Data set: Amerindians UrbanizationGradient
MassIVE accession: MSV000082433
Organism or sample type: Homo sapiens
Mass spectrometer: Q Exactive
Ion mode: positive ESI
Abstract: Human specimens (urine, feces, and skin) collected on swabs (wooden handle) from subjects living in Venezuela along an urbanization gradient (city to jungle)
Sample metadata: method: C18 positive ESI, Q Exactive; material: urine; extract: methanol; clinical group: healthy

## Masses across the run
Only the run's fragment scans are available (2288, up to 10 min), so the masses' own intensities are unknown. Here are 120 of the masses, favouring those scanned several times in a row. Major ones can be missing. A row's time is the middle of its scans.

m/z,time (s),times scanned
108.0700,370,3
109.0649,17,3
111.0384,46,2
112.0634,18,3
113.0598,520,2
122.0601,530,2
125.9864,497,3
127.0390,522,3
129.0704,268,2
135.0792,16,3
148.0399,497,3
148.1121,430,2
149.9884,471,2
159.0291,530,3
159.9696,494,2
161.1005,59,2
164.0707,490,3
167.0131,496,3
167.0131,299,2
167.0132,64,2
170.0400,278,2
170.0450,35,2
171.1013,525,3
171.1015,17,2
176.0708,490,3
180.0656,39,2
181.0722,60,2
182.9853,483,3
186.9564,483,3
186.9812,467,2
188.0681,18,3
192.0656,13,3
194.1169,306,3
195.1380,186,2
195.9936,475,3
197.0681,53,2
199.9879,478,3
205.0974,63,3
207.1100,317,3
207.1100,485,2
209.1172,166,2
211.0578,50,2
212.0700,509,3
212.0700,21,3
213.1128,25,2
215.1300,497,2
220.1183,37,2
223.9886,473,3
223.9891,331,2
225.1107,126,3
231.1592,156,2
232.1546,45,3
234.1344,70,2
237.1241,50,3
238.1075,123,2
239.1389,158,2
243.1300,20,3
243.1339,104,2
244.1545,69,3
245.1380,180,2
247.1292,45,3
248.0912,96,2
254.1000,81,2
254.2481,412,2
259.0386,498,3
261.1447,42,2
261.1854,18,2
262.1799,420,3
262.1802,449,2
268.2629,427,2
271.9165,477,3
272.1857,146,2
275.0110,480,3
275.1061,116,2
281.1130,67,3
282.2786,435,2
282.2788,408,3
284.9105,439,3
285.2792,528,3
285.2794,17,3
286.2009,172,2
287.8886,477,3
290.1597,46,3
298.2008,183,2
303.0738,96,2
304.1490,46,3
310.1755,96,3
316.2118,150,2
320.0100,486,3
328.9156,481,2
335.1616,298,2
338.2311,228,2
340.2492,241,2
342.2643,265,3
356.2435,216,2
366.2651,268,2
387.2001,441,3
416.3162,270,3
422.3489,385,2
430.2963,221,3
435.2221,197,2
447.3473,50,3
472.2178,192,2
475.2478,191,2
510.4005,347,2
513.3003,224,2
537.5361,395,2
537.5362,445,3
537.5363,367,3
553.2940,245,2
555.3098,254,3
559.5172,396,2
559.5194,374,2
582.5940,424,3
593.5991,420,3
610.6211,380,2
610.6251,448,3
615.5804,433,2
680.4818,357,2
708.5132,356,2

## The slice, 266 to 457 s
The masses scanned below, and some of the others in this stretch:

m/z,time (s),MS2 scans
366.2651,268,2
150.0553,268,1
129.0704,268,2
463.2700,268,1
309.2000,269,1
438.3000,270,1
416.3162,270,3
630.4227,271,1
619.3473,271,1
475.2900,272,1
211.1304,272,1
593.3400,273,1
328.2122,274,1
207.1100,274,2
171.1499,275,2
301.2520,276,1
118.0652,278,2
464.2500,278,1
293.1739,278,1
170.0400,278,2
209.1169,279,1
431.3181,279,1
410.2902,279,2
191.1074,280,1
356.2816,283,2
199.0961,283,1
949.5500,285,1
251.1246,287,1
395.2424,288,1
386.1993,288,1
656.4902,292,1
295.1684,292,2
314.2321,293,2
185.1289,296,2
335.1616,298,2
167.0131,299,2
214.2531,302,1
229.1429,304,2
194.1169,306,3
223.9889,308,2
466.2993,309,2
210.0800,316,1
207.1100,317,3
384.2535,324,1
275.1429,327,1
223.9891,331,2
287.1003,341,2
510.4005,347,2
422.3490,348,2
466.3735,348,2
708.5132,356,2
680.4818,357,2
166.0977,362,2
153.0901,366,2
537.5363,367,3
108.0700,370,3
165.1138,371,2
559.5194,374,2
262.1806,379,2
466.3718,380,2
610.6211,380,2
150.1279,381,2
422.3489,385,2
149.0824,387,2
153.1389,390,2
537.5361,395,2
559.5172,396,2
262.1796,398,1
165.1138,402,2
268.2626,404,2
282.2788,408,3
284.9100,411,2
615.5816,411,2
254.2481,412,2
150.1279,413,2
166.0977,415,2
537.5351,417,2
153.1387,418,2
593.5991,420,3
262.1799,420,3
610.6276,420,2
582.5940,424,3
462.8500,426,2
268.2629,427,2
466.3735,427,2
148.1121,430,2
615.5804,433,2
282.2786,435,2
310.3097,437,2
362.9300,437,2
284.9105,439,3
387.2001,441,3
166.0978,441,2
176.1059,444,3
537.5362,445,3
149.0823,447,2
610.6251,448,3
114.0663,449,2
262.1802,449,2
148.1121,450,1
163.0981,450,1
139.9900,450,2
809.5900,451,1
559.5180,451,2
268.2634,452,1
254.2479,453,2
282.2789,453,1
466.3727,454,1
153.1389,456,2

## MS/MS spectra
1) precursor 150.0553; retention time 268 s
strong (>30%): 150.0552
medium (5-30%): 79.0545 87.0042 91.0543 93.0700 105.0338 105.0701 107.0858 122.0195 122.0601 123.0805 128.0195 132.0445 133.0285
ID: Losses from the precursor: NH3 to 133.0285, H2O to 132.0445, CO to 122.0601, CH3NO to 105.0338. Composition C8H8NO2+; not identified further.

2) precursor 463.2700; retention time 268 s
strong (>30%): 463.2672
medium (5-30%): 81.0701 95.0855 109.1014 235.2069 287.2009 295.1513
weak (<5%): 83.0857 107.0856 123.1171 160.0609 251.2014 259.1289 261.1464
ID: Low-mass fragments fit 109.1014 C8H13+, 107.0856 C8H11+, 95.0855 C7H11+, 83.0857 C6H11+, 81.0701 C6H9+.

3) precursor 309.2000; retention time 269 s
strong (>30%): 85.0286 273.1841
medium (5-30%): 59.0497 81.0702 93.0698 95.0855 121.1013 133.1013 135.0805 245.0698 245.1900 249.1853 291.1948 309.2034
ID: Low-mass fragments fit 121.1013 C9H13+, 95.0855 C7H11+, 85.0286 C4H5O2+, 81.0702 C6H9+, 59.0497 C3H7O+.

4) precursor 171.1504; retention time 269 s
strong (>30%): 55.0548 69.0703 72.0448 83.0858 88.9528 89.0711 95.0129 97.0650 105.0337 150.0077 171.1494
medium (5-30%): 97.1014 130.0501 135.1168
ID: Ion C9H19N2O+, likely [M+H]+ of C9H18N2O; structure open. This scan alone may not settle the call.

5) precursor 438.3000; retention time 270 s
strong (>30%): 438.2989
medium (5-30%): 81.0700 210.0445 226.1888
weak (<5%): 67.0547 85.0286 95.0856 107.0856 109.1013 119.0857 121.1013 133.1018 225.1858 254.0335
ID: Tentative composition C28H40NO3+. This scan alone may not settle the call.

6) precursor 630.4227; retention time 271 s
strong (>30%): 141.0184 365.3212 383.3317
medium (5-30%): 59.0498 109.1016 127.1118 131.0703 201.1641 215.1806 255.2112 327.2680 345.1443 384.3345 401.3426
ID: Composition C33H60NO10+; not identified further. This ion alone may not settle the call.

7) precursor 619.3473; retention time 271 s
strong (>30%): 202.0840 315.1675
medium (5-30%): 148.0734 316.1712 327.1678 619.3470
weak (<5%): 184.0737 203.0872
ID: Likely Stercobilinogen, CCC1C(=O)NC(Cc2[nH]c(Cc3[nH]c(CC4NC(=O)C(C)C4CC)c(C)c3CCC(=O)O)c(CCC(=O)O)c2C)C1C (C33H48N4O6, [M+Na]+).
Ranked candidates for C33H48N4O6 [M+Na]+:
0.77 Stercobilinogen, CCC1C(=O)NC(Cc2[nH]c(Cc3[nH]c(CC4NC(=O)C(C)C4CC)c(C)c3CCC(=O)O)c(CCC(=O)O)c2C)C1C
0.23 none of these

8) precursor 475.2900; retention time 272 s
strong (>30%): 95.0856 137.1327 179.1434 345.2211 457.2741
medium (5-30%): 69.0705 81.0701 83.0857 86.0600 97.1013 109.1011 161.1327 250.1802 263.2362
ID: Tentative composition C24H43O9+. This ion alone may not settle the call.

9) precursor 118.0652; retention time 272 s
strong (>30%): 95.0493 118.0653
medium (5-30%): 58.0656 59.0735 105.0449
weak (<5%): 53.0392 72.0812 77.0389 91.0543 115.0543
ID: Composition C8H8N+; not identified further.

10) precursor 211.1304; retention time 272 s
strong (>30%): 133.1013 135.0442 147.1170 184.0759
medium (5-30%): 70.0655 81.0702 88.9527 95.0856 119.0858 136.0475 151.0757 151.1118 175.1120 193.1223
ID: Not annotated.

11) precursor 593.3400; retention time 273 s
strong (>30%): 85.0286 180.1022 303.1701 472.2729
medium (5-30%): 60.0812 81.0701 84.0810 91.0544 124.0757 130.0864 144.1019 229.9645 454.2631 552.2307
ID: Low-mass fragments fit 91.0544 C7H7+, 85.0286 C4H5O2+, 84.0810 C5H10N+, 81.0701 C6H9+, 60.0812 C3H10N+. Possible markers: 85.0286 (the acylcarnitine marker).

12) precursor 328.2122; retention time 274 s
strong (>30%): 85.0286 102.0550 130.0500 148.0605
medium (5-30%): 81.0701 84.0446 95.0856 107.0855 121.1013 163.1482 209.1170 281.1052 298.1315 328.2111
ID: acylcarnitine; CAR 10:2;O; C17H29NO5; [M+H]+.

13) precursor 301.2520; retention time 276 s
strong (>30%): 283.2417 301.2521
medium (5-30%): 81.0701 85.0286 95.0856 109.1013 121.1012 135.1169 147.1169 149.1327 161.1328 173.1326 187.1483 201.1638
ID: Losses from the precursor: H2O to 283.2417. Low-mass fragments fit 161.1328 C12H17+, 147.1169 C11H15+, 135.1169 C10H15+, 95.0856 C7H11+, 85.0286 C4H5O2+.

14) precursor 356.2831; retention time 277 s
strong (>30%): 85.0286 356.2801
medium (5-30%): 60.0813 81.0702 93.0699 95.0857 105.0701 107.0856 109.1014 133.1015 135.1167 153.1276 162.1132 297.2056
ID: Low-mass fragments fit 135.1167 C10H15+, 107.0856 C8H11+, 85.0286 C4H5O2+, 81.0702 C6H9+, 60.0813 C3H10N+. Possible markers: 85.0286 (the acylcarnitine marker).

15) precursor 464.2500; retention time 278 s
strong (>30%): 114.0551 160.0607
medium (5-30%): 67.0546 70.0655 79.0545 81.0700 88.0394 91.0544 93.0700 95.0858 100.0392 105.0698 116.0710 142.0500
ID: Low-mass fragments fit 142.0500 C6H8NO3+, 116.0710 C5H10NO2+, 114.0551 C5H8NO2+, 88.0394 C3H6NO2+, 67.0546 C5H7+.

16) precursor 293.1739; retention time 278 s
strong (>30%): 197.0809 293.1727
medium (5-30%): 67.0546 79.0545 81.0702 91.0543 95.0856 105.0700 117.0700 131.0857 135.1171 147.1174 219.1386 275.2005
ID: Composition C17H25O4+; not identified further. This scan alone may not settle the call.

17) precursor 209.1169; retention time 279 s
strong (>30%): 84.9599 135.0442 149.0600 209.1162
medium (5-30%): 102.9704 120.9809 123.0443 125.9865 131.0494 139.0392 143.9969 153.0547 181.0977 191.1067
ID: Losses from the precursor: C4H8 to 153.0547. Composition C12H17O3+; not identified further. This scan alone may not settle the call. Much of the strong signal is not assigned to this ion.

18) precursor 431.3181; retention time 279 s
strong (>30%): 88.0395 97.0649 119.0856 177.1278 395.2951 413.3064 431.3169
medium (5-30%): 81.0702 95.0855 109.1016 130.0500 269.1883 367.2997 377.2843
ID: Losses from the precursor: H2O to 413.3064. Likely CC(CCCC(C)C1CCC2C3C(O)CC4=CC(=O)CCC4(C)C3CCC12C)C(=O)O or a close isomer (C27H42O4, [M+H]+). Likely class: Steroids and steroid derivatives.
Ranked candidates for C27H42O4 [M+H]+:
0.23 CC(CCCC(C)C1CCC2C3C(O)CC4=CC(=O)CCC4(C)C3CCC12C)C(=O)O
0.06 CC(CCCC(C)C1(O)CCC2C3CCC4=CC(=O)CCC4(C)C3CCC21C)C(=O)O
0.05 CC(CCCC(C)C1C(O)CC2C3CC=C4CC(=O)CCC4(C)C3CCC21C)C(=O)O
0.03 CC(CCCC(C)C1CCC2C3CCC4=CC(=O)C(O)CC4(C)C3CCC12C)C(=O)O
0.63 none of these

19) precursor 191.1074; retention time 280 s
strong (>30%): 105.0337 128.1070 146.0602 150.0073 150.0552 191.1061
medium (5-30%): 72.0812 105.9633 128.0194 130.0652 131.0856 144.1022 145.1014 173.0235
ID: Losses from the precursor: CH2O2 to 145.1014, C2H4O2 to 131.0856. Tentative composition C12H15O2+. This scan alone may not settle the call. Much of the strong signal is not assigned to this ion.

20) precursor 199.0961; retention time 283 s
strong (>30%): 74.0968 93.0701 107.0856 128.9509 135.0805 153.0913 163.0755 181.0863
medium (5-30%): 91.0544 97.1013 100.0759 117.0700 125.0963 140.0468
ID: Losses from the precursor: H2O to 181.0863, 2 H2O to 163.0755, CH2O2 to 153.0913, CH2O2 + H2O to 135.0805. Ion C10H15O4+, likely [M+H]+ of C10H14O4; structure open.

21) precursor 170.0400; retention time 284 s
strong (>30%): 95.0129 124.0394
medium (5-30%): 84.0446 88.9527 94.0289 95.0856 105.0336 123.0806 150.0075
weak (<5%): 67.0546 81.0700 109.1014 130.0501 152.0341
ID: Low-mass fragments fit 95.0129 C5H3O2+, 84.0446 C4H6NO+.

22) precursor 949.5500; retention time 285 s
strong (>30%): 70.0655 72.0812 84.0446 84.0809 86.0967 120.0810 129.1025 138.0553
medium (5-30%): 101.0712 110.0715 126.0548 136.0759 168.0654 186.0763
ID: Low-mass fragments fit 120.0810 C8H10N+, 86.0967 C5H12N+, 84.0446 C4H6NO+, 72.0812 C4H10N+, 70.0655 C4H8N+. Possible markers: 120.0810 (phenylalanine immonium), 86.0967 (leucine or isoleucine immonium), 84.0446 (glutamate or glutamine fragment).

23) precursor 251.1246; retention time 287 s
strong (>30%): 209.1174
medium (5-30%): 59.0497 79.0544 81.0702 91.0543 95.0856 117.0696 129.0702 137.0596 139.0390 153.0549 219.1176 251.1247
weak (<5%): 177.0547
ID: Low-mass fragments fit 95.0856 C7H11+, 81.0702 C6H9+, 79.0544 C6H7+, 59.0497 C3H7O+.

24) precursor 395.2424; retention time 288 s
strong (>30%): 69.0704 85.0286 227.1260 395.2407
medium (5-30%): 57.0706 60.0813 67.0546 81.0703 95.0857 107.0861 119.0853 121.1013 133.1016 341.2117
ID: Losses from the precursor: 3 H2O to 341.2117. Low-mass fragments fit 121.1013 C9H13+, 95.0857 C7H11+, 85.0286 C4H5O2+, 81.0703 C6H9+, 69.0704 C5H9+. Possible markers: 85.0286 (the acylcarnitine marker).

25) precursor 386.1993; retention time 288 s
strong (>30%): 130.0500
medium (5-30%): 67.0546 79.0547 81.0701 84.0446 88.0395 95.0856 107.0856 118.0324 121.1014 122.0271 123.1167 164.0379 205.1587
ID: Ion C19H32NO5S+, likely [M+H]+ of C19H31NO5S; structure open. Likely class: Carboxylic acids and derivatives.

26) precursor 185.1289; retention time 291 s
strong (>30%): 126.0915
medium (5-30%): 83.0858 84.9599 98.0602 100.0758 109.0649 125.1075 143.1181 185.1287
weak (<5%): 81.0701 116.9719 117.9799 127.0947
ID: Losses from the precursor: C2H2O to 143.1181, C2H4O2 to 125.1075. Ion C9H17N2O2+, likely [M+H]+ of C9H16N2O2; structure open.
Ranked candidates for C9H16N2O2 [M+H]+:
0.35 N-[3-(2-oxopyrrolidin-1-yl)propyl]acetamide, CC(=O)NCCCN1CCCC1=O
0.65 none of these

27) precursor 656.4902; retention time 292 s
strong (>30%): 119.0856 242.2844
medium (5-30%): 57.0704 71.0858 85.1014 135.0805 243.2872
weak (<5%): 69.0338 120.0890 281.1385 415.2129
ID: Low-mass fragments fit 119.0856 C9H11+, 85.1014 C6H13+, 71.0858 C5H11+, 57.0704 C4H9+. Candidate ion formulas, none certain: C40H66NO6+ 0.62.

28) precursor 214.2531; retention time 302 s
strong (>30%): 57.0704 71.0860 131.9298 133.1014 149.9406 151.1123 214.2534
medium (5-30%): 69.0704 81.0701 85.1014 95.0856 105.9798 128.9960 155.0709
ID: Tentative composition C14H32N+.

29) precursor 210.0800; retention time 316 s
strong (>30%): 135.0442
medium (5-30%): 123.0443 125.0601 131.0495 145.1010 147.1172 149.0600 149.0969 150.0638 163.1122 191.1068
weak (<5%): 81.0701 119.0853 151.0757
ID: Low-mass fragments fit 163.1122 C11H15O+, 149.0969 C10H13O+, 147.1172 C11H15+, 145.1010 C11H13+.

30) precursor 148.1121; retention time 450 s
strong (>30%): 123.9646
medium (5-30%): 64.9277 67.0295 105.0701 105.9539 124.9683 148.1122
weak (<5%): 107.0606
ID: Tentative composition C10H14N+. This spectrum alone may not be enough to confirm it. Much of the strong signal is not assigned to this ion.

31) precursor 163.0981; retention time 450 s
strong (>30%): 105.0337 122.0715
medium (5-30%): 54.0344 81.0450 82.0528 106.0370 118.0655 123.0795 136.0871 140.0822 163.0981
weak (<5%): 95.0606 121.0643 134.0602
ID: Losses from the precursor: HCN to 136.0871. Composition C8H11N4+; not identified further.

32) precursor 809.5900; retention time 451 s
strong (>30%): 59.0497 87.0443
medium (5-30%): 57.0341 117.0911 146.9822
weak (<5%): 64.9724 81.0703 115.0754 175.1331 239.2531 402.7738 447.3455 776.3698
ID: Low-mass fragments fit 87.0443 C4H7O2+, 59.0497 C3H7O+, 57.0341 C3H5O+.

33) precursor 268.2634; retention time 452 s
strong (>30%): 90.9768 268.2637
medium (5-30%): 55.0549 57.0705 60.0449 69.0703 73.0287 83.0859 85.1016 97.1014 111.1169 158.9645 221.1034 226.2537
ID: Losses from the precursor: C2H2O to 226.2537. Tentative composition C17H34NO+. This scan alone may not settle the call. Much of the strong signal is not assigned to this ion.

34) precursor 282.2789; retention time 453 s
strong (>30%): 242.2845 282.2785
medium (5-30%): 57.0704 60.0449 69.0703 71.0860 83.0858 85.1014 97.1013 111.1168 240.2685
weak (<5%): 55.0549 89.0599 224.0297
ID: Losses from the precursor: C2H2O to 240.2685. Tentative composition C18H36NO+.
Ranked candidates for C18H37NO2 [M+H-H2O]+:
0.13 N-[(2S,3R)-3-hydroxyhexadecan-2-yl]acetamide, CCCCCCCCCCCCCC(O)C(C)NC(C)=O
0.05 N-(16-hydroxyhexadecyl)acetamide, CC(=O)NCCCCCCCCCCCCCCCCO
0.03 N-(1-hydroxyhexadecan-2-yl)acetamide, CCCCCCCCCCCCCCC(CO)NC(C)=O
0.79 none of these

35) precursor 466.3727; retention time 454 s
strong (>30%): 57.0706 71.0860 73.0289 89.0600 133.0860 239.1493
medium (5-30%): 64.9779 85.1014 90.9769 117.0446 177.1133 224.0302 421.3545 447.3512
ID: Ion C24H52NO7+, likely [M+NH4]+ of C24H48O7; structure open. This scan alone may not settle the call.
Ranked candidates for C24H48O7 [M+NH4]+:
0.05 CCCCCCCCCCCCCC(=O)OCCOCCOCCOCCOCCO
0.05 CCCCCCCCCCCCCOCCOCCOCCOCCOCCOC=O (in silico)
0.03 CCCCCCCCCCCCOCCOCCOCCOCCOCCOC(C)=O
0.87 none of these

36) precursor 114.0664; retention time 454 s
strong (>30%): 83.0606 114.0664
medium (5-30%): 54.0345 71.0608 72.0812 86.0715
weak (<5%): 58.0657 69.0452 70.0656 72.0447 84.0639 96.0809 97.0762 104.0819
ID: Losses from the precursor: CO to 86.0715, HNCO to 71.0608. Ion C4H8N3O+, likely [M+H]+ of C4H7N3O; structure open.

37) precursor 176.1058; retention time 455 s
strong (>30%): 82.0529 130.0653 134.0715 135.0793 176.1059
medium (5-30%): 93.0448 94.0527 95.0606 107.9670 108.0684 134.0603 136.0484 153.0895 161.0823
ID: Low-mass fragments fit 130.0653 C9H8N+. Possible markers: 130.0653 (indole methylene).

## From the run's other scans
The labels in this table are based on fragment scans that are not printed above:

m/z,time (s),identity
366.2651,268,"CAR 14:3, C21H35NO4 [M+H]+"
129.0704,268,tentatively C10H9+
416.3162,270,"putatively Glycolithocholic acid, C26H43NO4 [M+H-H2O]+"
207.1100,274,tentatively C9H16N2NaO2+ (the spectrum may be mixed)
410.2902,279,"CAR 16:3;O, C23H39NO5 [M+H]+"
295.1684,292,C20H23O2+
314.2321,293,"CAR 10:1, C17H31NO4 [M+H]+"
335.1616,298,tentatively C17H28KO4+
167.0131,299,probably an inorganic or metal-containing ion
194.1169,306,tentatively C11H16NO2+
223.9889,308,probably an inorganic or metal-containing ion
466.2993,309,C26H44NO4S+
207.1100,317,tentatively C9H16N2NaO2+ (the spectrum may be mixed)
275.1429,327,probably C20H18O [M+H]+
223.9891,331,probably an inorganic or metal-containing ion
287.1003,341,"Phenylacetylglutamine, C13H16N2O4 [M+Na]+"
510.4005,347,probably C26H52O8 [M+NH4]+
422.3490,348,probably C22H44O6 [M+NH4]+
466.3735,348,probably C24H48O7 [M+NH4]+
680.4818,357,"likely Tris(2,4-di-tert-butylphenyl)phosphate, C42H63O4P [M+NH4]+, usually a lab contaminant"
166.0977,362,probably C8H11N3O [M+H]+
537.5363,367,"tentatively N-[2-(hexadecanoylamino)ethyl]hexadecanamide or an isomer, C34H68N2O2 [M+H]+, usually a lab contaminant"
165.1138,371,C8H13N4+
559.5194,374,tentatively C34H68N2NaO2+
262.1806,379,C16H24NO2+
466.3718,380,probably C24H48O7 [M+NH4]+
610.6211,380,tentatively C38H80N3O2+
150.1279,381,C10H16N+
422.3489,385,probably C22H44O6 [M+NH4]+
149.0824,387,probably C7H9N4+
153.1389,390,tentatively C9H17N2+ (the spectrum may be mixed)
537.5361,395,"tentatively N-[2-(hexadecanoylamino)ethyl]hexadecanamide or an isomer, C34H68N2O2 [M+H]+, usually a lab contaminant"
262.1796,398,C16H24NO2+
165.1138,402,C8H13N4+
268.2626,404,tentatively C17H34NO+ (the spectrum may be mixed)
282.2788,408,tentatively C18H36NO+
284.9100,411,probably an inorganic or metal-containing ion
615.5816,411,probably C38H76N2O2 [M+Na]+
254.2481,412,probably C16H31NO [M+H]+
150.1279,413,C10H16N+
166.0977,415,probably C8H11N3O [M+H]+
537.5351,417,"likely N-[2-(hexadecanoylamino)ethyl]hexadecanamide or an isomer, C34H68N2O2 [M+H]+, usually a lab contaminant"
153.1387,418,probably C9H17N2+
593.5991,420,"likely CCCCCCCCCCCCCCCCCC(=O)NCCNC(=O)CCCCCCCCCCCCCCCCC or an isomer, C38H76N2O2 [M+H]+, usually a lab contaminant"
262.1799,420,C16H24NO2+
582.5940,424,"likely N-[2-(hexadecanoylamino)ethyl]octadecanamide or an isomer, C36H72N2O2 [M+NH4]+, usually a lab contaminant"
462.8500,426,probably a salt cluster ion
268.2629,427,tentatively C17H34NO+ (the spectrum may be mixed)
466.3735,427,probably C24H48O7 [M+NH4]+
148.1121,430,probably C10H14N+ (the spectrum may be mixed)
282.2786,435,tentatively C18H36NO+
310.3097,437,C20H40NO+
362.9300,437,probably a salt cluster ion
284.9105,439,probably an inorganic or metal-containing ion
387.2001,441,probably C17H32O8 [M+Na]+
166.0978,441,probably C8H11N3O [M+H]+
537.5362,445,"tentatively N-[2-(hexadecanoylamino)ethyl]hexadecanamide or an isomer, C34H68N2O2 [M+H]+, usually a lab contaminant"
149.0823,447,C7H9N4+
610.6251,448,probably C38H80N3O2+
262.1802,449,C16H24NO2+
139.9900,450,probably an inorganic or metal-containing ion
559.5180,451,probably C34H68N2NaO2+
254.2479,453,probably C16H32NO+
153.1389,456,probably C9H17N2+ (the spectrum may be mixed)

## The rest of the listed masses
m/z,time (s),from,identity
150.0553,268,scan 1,probably C8H8NO2+
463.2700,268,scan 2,unknown
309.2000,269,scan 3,unknown
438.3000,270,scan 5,tentatively C28H40NO3+
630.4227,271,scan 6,probably C33H60NO10+
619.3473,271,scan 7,"likely Stercobilinogen, C33H48N4O6 [M+Na]+"
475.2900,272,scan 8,tentatively C24H43O9+
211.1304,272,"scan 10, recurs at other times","unknown (perhaps background, or a peak's tail)"
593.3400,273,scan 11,unknown
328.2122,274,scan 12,"CAR 10:2;O, C17H29NO5 [M+H]+"
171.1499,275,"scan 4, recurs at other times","probably C9H18N2O [M+H]+ (perhaps background, or a peak's tail)"
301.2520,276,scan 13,unknown
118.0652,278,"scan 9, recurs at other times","probably C8H8N+ (perhaps background, or a peak's tail)"
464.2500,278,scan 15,unknown
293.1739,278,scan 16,probably C17H25O4+
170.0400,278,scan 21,unknown
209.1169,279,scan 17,probably C12H17O3+ (the spectrum may be mixed)
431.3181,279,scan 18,"likely CC(CCCC(C)C1CCC2C3C(O)CC4=CC(=O)CCC4(C)C3CCC12C)C(=O)O or an isomer, C27H42O4 [M+H]+"
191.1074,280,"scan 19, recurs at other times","tentatively C12H15O2+ (the spectrum may be mixed) (perhaps background, or a peak's tail)"
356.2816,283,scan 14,unknown
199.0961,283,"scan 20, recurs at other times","probably C10H14O4 [M+H]+ (perhaps background, or a peak's tail)"
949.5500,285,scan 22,unknown
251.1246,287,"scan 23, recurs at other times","unknown (perhaps background, or a peak's tail)"
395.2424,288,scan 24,unknown
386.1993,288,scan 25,probably C19H31NO5S [M+H]+
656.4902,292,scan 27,unknown
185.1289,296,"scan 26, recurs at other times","probably C9H16N2O2 [M+H]+ (perhaps background, or a peak's tail)"
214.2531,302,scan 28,tentatively C14H32N+
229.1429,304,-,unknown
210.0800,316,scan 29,unknown
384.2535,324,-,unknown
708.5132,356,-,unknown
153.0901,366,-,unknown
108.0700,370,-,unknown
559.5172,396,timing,"probably [M+Na]+ of the molecule that gives 537.5361 (tentatively N-[2-(hexadecanoylamino)ethyl]hexadecanamide or an isomer), usually a lab contaminant"
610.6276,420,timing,"probably [M+NH4]+ of the molecule that gives 593.5991 (C38H76N2O2), usually a lab contaminant"
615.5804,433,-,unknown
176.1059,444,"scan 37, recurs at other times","unknown (perhaps background, or a peak's tail)"
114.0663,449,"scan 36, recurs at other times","probably C4H7N3O [M+H]+ (perhaps background, or a peak's tail)"
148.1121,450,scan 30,tentatively C10H14N+ (the spectrum may be mixed)
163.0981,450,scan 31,probably C8H11N4+
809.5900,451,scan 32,unknown
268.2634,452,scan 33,tentatively C17H34NO+ (the spectrum may be mixed)
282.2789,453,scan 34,tentatively C18H36NO+
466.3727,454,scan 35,probably C24H48O7 [M+NH4]+

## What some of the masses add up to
- At 395 s, 2 masses probably come from one molecule, tentatively N-[2-(hexadecanoylamino)ethyl]hexadecanamide or an isomer (C34H68N2O2), usually a lab contaminant: 537.5361 [M+H]+ and 559.5172 [M+Na]+.
- At 420 s, 2 masses probably come from one molecule, likely CCCCCCCCCCCCCCCCCC(=O)NCCNC(=O)CCCCCCCCCCCCCCCCC or an isomer (C38H76N2O2), usually a lab contaminant: 593.5991 [M+H]+ and 610.6276 [M+NH4]+.